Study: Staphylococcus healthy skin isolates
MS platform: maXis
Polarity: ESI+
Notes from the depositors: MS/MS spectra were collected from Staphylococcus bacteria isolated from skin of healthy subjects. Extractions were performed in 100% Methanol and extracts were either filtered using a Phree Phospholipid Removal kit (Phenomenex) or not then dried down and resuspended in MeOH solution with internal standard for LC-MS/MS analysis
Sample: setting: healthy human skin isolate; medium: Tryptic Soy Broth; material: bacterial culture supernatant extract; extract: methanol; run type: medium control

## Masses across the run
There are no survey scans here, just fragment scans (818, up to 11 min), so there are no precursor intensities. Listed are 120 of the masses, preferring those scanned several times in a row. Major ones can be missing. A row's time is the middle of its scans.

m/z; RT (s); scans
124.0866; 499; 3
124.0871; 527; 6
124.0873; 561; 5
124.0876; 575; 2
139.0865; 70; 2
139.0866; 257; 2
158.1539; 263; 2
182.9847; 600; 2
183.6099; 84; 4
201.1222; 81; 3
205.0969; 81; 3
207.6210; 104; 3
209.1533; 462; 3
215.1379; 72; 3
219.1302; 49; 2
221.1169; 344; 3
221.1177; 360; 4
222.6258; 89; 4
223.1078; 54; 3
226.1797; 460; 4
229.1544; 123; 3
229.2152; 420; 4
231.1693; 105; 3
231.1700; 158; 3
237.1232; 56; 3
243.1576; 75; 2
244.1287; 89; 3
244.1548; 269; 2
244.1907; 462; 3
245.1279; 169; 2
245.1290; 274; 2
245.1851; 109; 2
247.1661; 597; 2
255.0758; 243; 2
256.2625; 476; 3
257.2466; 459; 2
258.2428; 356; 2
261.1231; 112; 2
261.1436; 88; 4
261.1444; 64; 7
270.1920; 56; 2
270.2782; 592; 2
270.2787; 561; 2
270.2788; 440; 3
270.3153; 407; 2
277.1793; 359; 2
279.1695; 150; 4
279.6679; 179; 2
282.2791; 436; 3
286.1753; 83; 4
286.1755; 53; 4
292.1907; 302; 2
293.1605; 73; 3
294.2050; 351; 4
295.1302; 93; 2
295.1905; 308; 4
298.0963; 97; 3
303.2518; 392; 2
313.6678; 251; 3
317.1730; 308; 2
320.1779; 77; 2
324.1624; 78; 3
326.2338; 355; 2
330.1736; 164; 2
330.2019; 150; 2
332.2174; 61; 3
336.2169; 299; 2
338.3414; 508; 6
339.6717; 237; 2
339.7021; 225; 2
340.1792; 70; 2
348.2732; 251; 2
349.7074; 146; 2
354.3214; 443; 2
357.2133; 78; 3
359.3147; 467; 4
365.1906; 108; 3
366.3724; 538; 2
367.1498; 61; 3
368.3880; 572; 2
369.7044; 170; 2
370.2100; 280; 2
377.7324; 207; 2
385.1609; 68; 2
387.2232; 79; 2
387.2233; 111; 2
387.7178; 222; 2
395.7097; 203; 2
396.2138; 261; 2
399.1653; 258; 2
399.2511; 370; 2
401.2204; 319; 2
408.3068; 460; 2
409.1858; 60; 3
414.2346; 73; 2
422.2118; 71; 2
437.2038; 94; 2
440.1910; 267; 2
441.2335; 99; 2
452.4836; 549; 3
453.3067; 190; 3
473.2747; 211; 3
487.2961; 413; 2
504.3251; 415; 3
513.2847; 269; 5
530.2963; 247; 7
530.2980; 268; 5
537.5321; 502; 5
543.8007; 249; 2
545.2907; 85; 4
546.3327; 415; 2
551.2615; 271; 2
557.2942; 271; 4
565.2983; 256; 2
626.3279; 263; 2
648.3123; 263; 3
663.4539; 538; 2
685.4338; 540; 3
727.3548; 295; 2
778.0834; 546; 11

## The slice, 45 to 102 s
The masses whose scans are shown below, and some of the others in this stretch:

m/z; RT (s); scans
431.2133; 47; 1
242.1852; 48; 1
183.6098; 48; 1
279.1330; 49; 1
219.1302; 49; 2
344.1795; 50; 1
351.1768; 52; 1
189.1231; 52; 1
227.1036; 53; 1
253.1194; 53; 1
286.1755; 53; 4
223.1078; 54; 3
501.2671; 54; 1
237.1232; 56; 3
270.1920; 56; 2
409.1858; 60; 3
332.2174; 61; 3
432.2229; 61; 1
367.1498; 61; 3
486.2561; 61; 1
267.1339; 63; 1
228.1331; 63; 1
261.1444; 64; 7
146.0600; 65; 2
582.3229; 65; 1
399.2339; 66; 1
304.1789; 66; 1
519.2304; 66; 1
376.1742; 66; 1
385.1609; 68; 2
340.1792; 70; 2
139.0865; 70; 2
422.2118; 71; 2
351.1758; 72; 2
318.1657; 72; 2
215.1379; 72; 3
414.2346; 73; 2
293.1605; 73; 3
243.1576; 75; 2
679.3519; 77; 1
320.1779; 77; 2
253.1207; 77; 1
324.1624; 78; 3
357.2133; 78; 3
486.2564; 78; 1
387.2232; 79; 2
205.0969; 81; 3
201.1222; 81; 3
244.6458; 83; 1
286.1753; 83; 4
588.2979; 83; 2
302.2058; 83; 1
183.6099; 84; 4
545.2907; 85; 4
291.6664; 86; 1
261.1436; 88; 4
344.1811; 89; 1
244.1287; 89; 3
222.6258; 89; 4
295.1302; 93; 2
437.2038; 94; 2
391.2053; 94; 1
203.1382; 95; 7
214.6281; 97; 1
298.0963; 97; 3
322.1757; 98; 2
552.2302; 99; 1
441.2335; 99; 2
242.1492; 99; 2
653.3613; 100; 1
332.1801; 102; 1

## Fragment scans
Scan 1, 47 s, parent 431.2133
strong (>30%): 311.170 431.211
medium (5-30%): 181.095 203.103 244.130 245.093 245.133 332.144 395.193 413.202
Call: Neutral losses: H2O to 413.202, 2 H2O to 395.193. Ranked ion formulas (unconfirmed): C21H32N2NaO6+, score 0.29.

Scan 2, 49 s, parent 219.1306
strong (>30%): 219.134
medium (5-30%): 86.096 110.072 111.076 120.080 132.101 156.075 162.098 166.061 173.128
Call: Not annotated.

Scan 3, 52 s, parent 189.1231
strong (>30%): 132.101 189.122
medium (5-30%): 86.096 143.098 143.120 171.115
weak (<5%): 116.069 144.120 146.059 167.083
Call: [M+H]+ of C8H16N2O3; probably Gly-Leu, CC(C)CC(NC(=O)CN)C(=O)O or a near isomer. (p = 0.76). Likely class: Carboxylic acids and derivatives. A better scan would help confirm this.
Fragment ions: 86.096 = C5H12N+ | 116.069 = C5H10NO2+ (loss of C3H7NO) | 132.101 = C6H14NO2+ (loss of C2H3NO) | 171.115 = C8H15N2O2+ (loss of H2O) | 189.122 = C8H17N2O3+ (precursor)

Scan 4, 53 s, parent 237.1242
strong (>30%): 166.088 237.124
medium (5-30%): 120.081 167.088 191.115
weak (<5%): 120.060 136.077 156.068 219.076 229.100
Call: C12H17N2O3+; most likely C12H16N2O3 as [M+H]+. No structure assigned. (p = 0.87). Likely class: Carboxylic acids and derivatives. A better scan would help confirm this.
Chance of each structure for C12H16N2O3 [M+H]+: Ala-phe, CC(N)C(=O)NC(Cc1ccccc1)C(=O)O 0.21 | beta-Ala-Phe, NCCC(=O)NC(Cc1ccccc1)C(=O)O 0.04 | other 0.75
Fragment ions: 120.081 = C8H10N+ | 136.077 = C8H10NO+ | 166.088 = C9H12NO2+ (loss of C3H5NO) | 237.124 = C12H17N2O3+ (precursor)

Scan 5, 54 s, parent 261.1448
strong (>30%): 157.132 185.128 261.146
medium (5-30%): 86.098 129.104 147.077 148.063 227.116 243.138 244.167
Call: Tentative composition C11H21N2O5+. A better scan would help confirm this. (p = 0.87).
Fragment ions: 86.098 = C5H12N+ | 129.104 = C6H13N2O+ | 147.077 = C5H11N2O3+ | 157.132 = C8H17N2O+ | 185.128 = C9H17N2O2+ (loss of C2H4O3) | 261.146 = C11H21N2O5+ (precursor)

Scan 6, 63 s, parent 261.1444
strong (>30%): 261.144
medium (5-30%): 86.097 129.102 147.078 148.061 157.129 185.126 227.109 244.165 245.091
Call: Tentative composition C11H21N2O5+. A better scan would help confirm this. (p = 0.75).
Fragment ions: 86.097 = C5H12N+ | 129.102 = C6H13N2O+ | 147.078 = C5H11N2O3+ | 148.061 = C5H10NO4+ | 185.126 = C9H17N2O2+ (loss of C2H4O3) | 261.144 = C11H21N2O5+ (precursor)

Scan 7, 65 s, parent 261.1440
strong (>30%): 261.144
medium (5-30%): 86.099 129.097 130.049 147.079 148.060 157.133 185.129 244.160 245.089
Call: C11H21N2O5+; most likely C11H20N2O5 as [M+H]+. No structure assigned. (p = 0.85). Likely class: Carboxylic acids and derivatives. A better scan would help confirm this.
Fragment ions: 130.049 = C5H8NO3+ | 147.079 = C10H11O+ | 148.060 = C5H10NO4+ | 157.133 = C8H17N2O+ | 185.129 = C9H17N2O2+ (loss of C2H4O3) | 261.144 = C11H21N2O5+ (precursor)

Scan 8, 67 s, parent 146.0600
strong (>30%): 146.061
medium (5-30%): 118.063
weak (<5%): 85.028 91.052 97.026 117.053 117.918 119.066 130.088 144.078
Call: Composition C9H8NO+; not identified further. A better scan would help confirm this.

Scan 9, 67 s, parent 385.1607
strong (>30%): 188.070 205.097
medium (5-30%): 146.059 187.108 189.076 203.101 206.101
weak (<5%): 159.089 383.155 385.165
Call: Tentative composition C17H25N2O8+. This ion alone may not settle the call. (p = 0.58).
Fragment ions: 146.059 = C9H8NO+ | 187.108 = C8H15N2O3+ | 188.070 = C11H10NO2+ | 203.101 = C8H15N2O4+ | 205.097 = C11H13N2O2+

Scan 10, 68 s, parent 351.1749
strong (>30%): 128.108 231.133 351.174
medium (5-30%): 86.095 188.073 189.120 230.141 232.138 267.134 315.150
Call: Tentative composition C14H27N2O8+. This spectrum alone may not be enough to confirm it. (p = 0.50).
Fragment ions: 86.095 = C5H12N+ | 128.108 = C7H14NO+ | 230.141 = C11H20NO4+ | 231.133 = C10H19N2O4+ | 267.134 = C13H19N2O4+ | 351.174 = C14H27N2O8+ (precursor)

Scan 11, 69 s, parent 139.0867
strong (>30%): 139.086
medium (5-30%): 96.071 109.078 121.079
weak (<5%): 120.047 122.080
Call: Composition C7H11N2O+; not identified further. A better scan would help confirm this.

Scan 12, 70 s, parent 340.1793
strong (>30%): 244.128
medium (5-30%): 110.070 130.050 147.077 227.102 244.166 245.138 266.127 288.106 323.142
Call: Tentative composition C18H22N5O2+. A better scan would help confirm this. Much of the strong signal is not assigned to this ion.

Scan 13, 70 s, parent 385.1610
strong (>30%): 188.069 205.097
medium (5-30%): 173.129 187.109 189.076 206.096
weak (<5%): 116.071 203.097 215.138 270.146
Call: Tentative composition C17H25N2O8+. This ion alone may not settle the call. (p = 0.69).
Fragment ions: 173.129 = C8H17N2O2+ | 187.109 = C8H15N2O3+ | 188.069 = C11H10NO2+ | 189.076 = C8H13O5+ | 205.097 = C11H13N2O2+ | 206.096 = C15H12N+

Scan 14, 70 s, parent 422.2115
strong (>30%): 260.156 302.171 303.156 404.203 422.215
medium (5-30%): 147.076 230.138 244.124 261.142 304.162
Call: Neutral losses: H2O to 404.203, C6H10O5 to 260.156.

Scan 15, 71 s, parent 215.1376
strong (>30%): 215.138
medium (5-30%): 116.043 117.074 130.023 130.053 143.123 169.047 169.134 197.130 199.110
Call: Tentative composition C10H19N2O3+. A better scan would help confirm this.

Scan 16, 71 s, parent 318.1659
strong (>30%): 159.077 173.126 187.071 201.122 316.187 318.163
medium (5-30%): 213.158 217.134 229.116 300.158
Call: Tentative composition C13H24N3O6+. A better scan would help confirm this. (p = 0.73).
Chance of each structure for C13H23N3O6 [M+H]+: Glu-Gly-Ile, CCC(C)C(NC(=O)CNC(=O)C(N)CCC(=O)O)C(=O)O 0.11 | Glu-Gly-Leu, CC(C)CC(NC(=O)CNC(=O)C(N)CCC(=O)O)C(=O)O 0.03 | other 0.86
Fragment ions: 159.077 = C6H11N2O3+ | 173.126 = C8H17N2O2+ | 187.071 = C7H11N2O4+ | 201.122 = C9H17N2O3+ | 213.158 = C11H21N2O2+ | 229.116 = C10H17N2O4+ (loss of C3H7NO2) | 300.158 = C13H22N3O5+ (loss of H2O) | 318.163 = C13H24N3O6+ (precursor)

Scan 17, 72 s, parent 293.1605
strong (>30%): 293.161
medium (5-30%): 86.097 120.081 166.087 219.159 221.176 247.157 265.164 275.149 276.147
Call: Tentative composition C14H21N4O3+. (p = 0.78).
Fragment ions: 86.097 = C5H12N+ | 120.081 = C8H10N+ | 166.087 = C9H12NO2+ | 219.159 = C12H19N4+ (loss of C2H2O3) | 221.176 = C12H21N4+ (loss of C2O3) | 247.157 = C13H19N4O+ (loss of CH2O2) | 265.164 = C13H21N4O2+ (loss of CO) | 275.149 = C14H19N4O2+ (loss of H2O) | 293.161 = C14H21N4O3+ (precursor)

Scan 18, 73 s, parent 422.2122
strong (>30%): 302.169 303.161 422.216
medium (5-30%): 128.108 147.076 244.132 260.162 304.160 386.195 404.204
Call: Neutral losses: H2O to 404.204, 2 H2O to 386.195, C6H10O5 to 260.162. Ranked ion formulas (unconfirmed): C18H36N3O4S2+, score 0.26.

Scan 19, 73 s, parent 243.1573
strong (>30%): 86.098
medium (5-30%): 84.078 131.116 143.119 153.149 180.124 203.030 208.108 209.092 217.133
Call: By mass alone: 86.098 C5H12N+.

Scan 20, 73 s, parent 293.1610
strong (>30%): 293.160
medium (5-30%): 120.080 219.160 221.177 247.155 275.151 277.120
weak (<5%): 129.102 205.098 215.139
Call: Tentative composition C14H21N4O3+. (p = 0.78).
Fragment ions: 120.080 = C8H10N+ | 129.102 = C6H13N2O+ | 205.098 = C11H13N2O2+ (loss of C3H8N2O) | 215.139 = C10H19N2O3+ (loss of C4H2N2) | 219.160 = C12H19N4+ (loss of C2H2O3) | 221.177 = C12H21N4+ (loss of C2O3) | 247.155 = C13H19N4O+ (loss of CH2O2) | 275.151 = C14H19N4O2+ (loss of H2O) | 293.160 = C14H21N4O3+ (precursor)

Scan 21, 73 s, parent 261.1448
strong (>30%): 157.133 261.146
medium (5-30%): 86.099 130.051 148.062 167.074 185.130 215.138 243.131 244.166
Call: Composition C11H21N2O5+; not identified further. A better scan would help confirm this.

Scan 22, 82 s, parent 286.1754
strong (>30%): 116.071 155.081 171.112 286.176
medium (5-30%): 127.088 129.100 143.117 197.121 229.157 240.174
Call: C13H24N3O4+; most likely C13H23N3O4 as [M+H]+. No structure assigned. (p = 0.91). Likely class: Carboxylic acids and derivatives.
Chance of each structure for C13H23N3O4 [M+H]+: Gly-Ile-Pro, CCC(C)C(NC(=O)CN)C(=O)N1CCCC1C(=O)O 0.14 | Gly-Leu-Pro, CC(C)CC(NC(=O)CN)C(=O)N1CCCC1C(=O)O 0.11 | CC(C)CC(N)C(=O)NCC(=O)N1CCCC1C(=O)O 0.11 | Ile-Gly-Pro, CCC(C)C(N)C(=O)NCC(=O)N1CCCC1C(=O)O 0.09 | Ala-Val-Pro, CC(N)C(=O)NC(C(=O)N1CCCC1C(=O)O)C(C)C 0.04 | other 0.51
Fragment ions: 116.071 = C5H10NO2+ | 127.088 = C6H11N2O+ | 129.100 = C6H13N2O+ | 143.117 = C7H15N2O+ | 155.081 = C7H11N2O2+ | 171.112 = C8H15N2O2+ | 286.176 = C13H24N3O4+ (precursor)

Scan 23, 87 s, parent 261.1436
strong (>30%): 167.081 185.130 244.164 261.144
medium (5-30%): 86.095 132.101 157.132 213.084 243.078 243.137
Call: C11H21N2O5+; most likely C11H20N2O5 as [M+H]+. No structure assigned. (p = 0.94). Likely class: Carboxylic acids and derivatives.
Fragment ions: 86.095 = C5H12N+ | 132.101 = C6H14NO2+ | 157.132 = C8H17N2O+ | 167.081 = C8H11N2O2+ | 185.130 = C9H17N2O2+ (loss of C2H4O3) | 261.144 = C11H21N2O5+ (precursor)

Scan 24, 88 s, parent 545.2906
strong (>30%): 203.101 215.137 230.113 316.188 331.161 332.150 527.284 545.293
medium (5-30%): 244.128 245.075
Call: C23H41N6O9+; most likely C23H40N6O9 as [M+H]+. No structure assigned. (p = 0.96).
Chance of each structure for C23H40N6O9 [M+H]+: CC(C)C(NC(=O)C1CCCN1C(=O)C(NC(=O)C(CCC(N)=O)NC(=O)C(N)C(C)O)C(C)O)C(=O)O (in silico) 0.11 | CCC(C)C(N)C(=O)NC(C(=O)NC(C(=O)NC(CC(N)=O)C(=O)N1CCCC1C(=O)O)C(C)O)C(C)O 0.09 | other 0.80
Fragment ions: 230.113 = C9H16N3O4+ | 331.161 = C13H23N4O6+ | 527.284 = C23H39N6O8+ (loss of H2O) | 545.293 = C23H41N6O9+ (precursor)

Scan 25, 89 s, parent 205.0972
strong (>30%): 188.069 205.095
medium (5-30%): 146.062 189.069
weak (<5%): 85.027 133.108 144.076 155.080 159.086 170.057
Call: [M+H]+, C11H12N2O2, OC(=O)C(N)Cc1c[nH]c2ccccc12, Tryptophan [level 2] The spectrum does not separate it from O=C(O)CNCc1c[nH]c2ccccc12. Compound class: Indoles and derivatives.
Fragment ions: 146.062 = C9H8NO+ (loss of C2H5NO) | 188.069 = C11H10NO2+ (loss of NH3) | 205.095 = C11H13N2O2+ (precursor)

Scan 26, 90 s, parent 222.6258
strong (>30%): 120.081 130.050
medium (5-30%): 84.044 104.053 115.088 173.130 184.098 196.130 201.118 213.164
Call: No confident match or formula.

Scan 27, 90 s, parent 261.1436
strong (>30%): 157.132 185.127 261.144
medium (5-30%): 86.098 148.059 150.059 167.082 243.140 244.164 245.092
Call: C11H21N2O5+; most likely C11H20N2O5 as [M+H]+. No structure assigned. (p = 0.96). Likely class: Carboxylic acids and derivatives.
Fragment ions: 86.098 = C5H12N+ | 148.059 = C5H10NO4+ | 157.132 = C8H17N2O+ | 167.082 = C8H11N2O2+ | 185.127 = C9H17N2O2+ (loss of C2H4O3) | 261.144 = C11H21N2O5+ (precursor)

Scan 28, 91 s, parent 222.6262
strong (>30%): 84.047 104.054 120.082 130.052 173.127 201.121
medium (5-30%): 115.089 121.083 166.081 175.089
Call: No confident match or formula.

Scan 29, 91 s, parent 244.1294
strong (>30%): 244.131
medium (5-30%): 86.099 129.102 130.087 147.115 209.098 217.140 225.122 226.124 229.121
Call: Unassigned.

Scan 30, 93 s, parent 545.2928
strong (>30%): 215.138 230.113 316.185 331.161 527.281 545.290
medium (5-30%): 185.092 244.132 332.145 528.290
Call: C23H41N6O9+; most likely C23H40N6O9 as [M+H]+. No structure assigned. (p = 0.94). Likely class: Carboxylic acids and derivatives.
Chance of each structure for C23H40N6O9 [M+H]+: CC(C)C(NC(=O)C1CCCN1C(=O)C(NC(=O)C(CCC(N)=O)NC(=O)C(N)C(C)O)C(C)O)C(=O)O (in silico) 0.19 | other 0.81
Fragment ions: 185.092 = C8H13N2O3+ | 215.138 = C10H19N2O3+ | 230.113 = C9H16N3O4+ | 244.132 = C15H18NO2+ | 332.145 = C13H22N3O7+ | 527.281 = C23H39N6O8+ (loss of H2O) | 545.290 = C23H41N6O9+ (precursor)

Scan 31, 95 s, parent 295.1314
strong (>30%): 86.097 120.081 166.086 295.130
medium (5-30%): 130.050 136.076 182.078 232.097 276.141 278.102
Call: Tentatively Glutamylphenylalanine, NC(CCC(=O)NC(Cc1ccccc1)C(=O)O)C(=O)O (C14H18N2O5, [M+H]+). (p = 0.52). Likely class: Carboxylic acids and derivatives. A better scan would help confirm this.
Chance of each structure for C14H18N2O5 [M+H]+: Glutamylphenylalanine, NC(CCC(=O)NC(Cc1ccccc1)C(=O)O)C(=O)O 0.52 | other 0.48
Fragment ions: 86.097 = C5H12N+ | 120.081 = C8H10N+ | 130.050 = C5H8NO3+ | 136.076 = C8H10NO+ | 166.086 = C9H12NO2+ | 232.097 = C13H14NO3+ (loss of CH5NO2) | 278.102 = C14H16NO5+ (loss of NH3) | 295.130 = C14H19N2O5+ (precursor)

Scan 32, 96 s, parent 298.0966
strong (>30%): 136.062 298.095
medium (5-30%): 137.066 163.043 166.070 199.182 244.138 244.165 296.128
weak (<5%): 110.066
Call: Tentatively 5'-methylthioadenosine, CSCC1OC(n2cnc3c(N)ncnc32)C(O)C1O (C11H15N5O3S, [M+H]+). (p = 0.52). Likely class: 5'-deoxyribonucleosides.
Chance of each structure for C11H15N5O3S [M+H]+: 5'-methylthioadenosine, CSCC1OC(n2cnc3c(N)ncnc32)C(O)C1O 0.52 | CSC1C(O)C(CO)OC1n1cnc2c(N)ncnc21 0.07 | CC1(n2cnc3c(N)ncnc32)OC(CO)C(O)C1S 0.03 | other 0.38
Fragment ions: 136.062 = C5H6N5+ | 163.043 = C6H11O3S+ | 166.070 = C9H12NS+ | 298.095 = C11H16N5O3S+ (precursor)

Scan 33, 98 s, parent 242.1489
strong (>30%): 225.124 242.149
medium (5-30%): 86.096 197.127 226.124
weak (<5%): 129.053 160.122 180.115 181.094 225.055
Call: [M+H]+ of C11H19N3O3; probably CC(C)CC1NC(=O)C(CCC(N)=O)NC1=O or a near isomer. (p = 0.70). Likely class: Carboxylic acids and derivatives.
Fragment ions: 86.096 = C5H12N+ | 197.127 = C10H17N2O2+ (loss of CH3NO) | 225.124 = C11H17N2O3+ (loss of NH3) | 242.149 = C11H20N3O3+ (precursor)

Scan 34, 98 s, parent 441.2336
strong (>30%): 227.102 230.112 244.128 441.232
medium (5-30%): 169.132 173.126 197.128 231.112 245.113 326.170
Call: C20H33N4O7+; most likely C20H32N4O7 as [M+H]+. No structure assigned. (p = 0.82).
Chance of each structure for C20H32N4O7 [M+H]+: CC(C)C(NC(=O)C1CCCN1)C(=O)NC(CCC(=O)O)C(=O)N1CCCC1C(=O)O (in silico) 0.11 | other 0.89
Fragment ions: 169.132 = C9H17N2O+ | 173.126 = C8H17N2O2+ | 197.128 = C10H17N2O2+ | 227.102 = C10H15N2O4+ | 230.112 = C9H16N3O4+ | 231.112 = C13H15N2O2+ | 244.128 = C10H18N3O4+ | 245.113 = C10H17N2O5+ | 326.170 = C15H24N3O5+ | 441.232 = C20H33N4O7+ (precursor)

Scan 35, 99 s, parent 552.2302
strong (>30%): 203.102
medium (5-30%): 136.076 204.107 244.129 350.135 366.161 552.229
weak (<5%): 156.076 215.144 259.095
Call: C24H34N5O10+; most likely C24H33N5O10 as [M+H]+. No structure assigned. (p = 0.90). Likely class: Polypeptides. A better scan would help confirm this.
Chance of each structure for C24H33N5O10 [M+H]+: CC(NC(=O)C(N)CC(=O)O)C(=O)NC(Cc1ccc(O)cc1)C(=O)N1CCCC1C(=O)NC(CO)C(=O)O 0.44 | other 0.56
Fragment ions: 136.076 = C8H10NO+ | 203.102 = C8H15N2O4+ | 215.144 = C15H19O+ | 244.129 = C10H18N3O4+ | 552.229 = C24H34N5O10+ (precursor)

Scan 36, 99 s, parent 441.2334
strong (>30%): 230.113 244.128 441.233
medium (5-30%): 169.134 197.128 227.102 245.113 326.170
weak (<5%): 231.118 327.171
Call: C20H33N4O7+; most likely C20H32N4O7 as [M+H]+. No structure assigned. (p = 0.82).
Chance of each structure for C20H32N4O7 [M+H]+: CC(C)C(NC(=O)C1CCCN1)C(=O)NC(CCC(=O)O)C(=O)N1CCCC1C(=O)O (in silico) 0.11 | other 0.89
Fragment ions: 169.134 = C9H17N2O+ | 197.128 = C10H17N2O2+ | 227.102 = C10H15N2O4+ | 230.113 = C9H16N3O4+ | 244.128 = C10H18N3O4+ | 245.113 = C10H17N2O5+ | 326.170 = C15H24N3O5+ | 441.233 = C20H33N4O7+ (precursor)

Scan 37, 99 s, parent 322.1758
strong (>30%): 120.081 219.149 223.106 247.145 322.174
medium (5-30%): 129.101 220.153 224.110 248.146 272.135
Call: [M+H]+ of C16H23N3O4; probably Val-Phe-Gly, CC(C)C(N)C(=O)NC(Cc1ccccc1)C(=O)NCC(=O)O or a near isomer. (p = 0.76). Likely class: Polypeptides.
Fragment ions: 120.081 = C8H10N+ | 129.101 = C6H13N2O+ | 219.149 = C13H19N2O+ | 223.106 = C11H15N2O3+ (loss of C5H9NO) | 247.145 = C14H19N2O2+ (loss of C2H5NO2) | 322.174 = C16H24N3O4+ (precursor)

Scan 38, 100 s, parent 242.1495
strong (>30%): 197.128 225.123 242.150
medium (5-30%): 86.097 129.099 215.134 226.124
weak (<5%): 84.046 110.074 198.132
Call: [M+H]+ of C11H19N3O3; probably CC(C)CC1NC(=O)C(CCC(N)=O)NC1=O or a near isomer. (p = 0.70). Likely class: Carboxylic acids and derivatives.
Fragment ions: 86.097 = C5H12N+ | 197.128 = C10H17N2O2+ (loss of CH3NO) | 225.123 = C11H17N2O3+ (loss of NH3) | 242.150 = C11H20N3O3+ (precursor)

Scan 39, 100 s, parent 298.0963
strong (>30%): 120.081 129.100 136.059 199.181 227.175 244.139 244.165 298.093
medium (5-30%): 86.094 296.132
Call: Tentative composition C11H16N5O3S+. A better scan would help confirm this. Much of the strong signal is not assigned to this ion.

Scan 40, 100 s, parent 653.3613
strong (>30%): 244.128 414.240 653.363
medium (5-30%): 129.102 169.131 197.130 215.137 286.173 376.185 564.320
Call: C29H49N8O9+; most likely C29H48N8O9 as [M+H]+. No structure assigned. A better scan would help confirm this. (p = 0.82).
Fragment ions: 129.102 = C6H13N2O+ | 197.130 = C10H17N2O2+ | 653.363 = C29H49N8O9+ (precursor)

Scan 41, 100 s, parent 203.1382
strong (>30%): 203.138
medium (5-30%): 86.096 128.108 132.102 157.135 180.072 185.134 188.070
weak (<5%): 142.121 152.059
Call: C9H19N2O3+; most likely C9H18N2O3 as [M+H]+. No structure assigned. (p = 0.90).
Chance of each structure for C9H18N2O3 [M+H]+: Ala-Ile, CCC(C)C(NC(=O)C(C)N)C(=O)O 0.13 | Ala-Leu, CC(C)CC(NC(=O)C(C)N)C(=O)O 0.06 | H-Beta-Ala-Leu-OH, CC(C)CC(NC(=O)CCN)C(=O)O 0.04 | other 0.77
Fragment ions: 86.096 = C5H12N+ | 128.108 = C7H14NO+ (loss of C2H5NO2) | 132.102 = C6H14NO2+ (loss of C3H5NO) | 142.121 = C8H16NO+ (loss of CH3NO2) | 157.135 = C8H17N2O+ (loss of CH2O2) | 203.138 = C9H19N2O3+ (precursor)

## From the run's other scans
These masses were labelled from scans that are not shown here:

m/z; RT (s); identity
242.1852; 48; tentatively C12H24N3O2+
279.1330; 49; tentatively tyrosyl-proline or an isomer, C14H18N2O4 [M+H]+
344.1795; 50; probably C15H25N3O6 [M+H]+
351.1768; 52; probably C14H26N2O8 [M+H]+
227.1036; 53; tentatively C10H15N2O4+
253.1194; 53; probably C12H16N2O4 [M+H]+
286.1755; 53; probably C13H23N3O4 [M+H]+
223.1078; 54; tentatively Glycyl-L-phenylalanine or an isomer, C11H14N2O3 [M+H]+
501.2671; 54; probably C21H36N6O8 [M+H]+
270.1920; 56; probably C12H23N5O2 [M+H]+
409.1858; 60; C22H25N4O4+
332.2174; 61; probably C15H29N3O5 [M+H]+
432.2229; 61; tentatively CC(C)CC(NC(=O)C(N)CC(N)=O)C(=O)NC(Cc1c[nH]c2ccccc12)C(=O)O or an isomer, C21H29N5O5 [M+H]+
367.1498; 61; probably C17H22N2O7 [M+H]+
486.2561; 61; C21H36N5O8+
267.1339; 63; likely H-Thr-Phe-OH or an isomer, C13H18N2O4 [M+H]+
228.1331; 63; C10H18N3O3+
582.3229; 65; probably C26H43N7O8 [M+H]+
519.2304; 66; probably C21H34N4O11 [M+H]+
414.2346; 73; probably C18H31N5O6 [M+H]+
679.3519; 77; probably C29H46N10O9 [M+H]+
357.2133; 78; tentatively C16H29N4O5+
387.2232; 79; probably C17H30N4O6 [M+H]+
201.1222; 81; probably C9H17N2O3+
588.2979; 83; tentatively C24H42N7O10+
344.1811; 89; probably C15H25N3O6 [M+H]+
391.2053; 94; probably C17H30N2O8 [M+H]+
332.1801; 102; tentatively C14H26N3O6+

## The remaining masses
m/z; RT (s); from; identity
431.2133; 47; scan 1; no label
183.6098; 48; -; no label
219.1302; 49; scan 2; no label
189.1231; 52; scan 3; likely Gly-Leu or an isomer, C8H16N2O3 [M+H]+
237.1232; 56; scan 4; probably C12H16N2O3 [M+H]+
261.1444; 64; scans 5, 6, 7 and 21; probably C11H20N2O5 [M+H]+
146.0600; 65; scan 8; probably C9H8NO+
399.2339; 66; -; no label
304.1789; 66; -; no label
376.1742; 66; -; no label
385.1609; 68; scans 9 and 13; tentatively C17H25N2O8+
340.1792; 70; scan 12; tentatively C18H22N5O2+ (the spectrum may be mixed)
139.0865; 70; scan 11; probably C7H11N2O+
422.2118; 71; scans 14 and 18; no label
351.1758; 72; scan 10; tentatively C14H27N2O8+
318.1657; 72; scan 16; tentatively C13H24N3O6+
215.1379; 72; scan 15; tentatively C10H19N2O3+
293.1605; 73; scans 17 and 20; tentatively C14H21N4O3+
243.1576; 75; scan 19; no label
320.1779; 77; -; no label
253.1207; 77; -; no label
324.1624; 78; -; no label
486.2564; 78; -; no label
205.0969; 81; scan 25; putatively Tryptophan or an isomer, C11H12N2O2 [M+H]+
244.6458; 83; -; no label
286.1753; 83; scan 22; probably C13H23N3O4 [M+H]+
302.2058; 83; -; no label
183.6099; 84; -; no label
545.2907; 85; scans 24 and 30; probably C23H40N6O9 [M+H]+
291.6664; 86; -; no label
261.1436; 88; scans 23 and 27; probably C11H20N2O5 [M+H]+
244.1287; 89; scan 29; no label
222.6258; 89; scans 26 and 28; no label
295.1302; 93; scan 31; tentatively Glutamylphenylalanine, C14H18N2O5 [M+H]+
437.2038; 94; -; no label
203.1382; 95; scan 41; probably C9H18N2O3 [M+H]+
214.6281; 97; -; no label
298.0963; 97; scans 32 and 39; tentatively 5'-methylthioadenosine, C11H15N5O3S [M+H]+
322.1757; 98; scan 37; likely Val-Phe-Gly or an isomer, C16H23N3O4 [M+H]+
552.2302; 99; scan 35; probably C24H33N5O10 [M+H]+
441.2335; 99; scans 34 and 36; probably C20H32N4O7 [M+H]+
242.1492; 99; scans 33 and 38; likely CC(C)CC1NC(=O)C(CCC(N)=O)NC1=O or an isomer, C11H19N3O3 [M+H]+
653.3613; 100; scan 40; probably C29H48N8O9 [M+H]+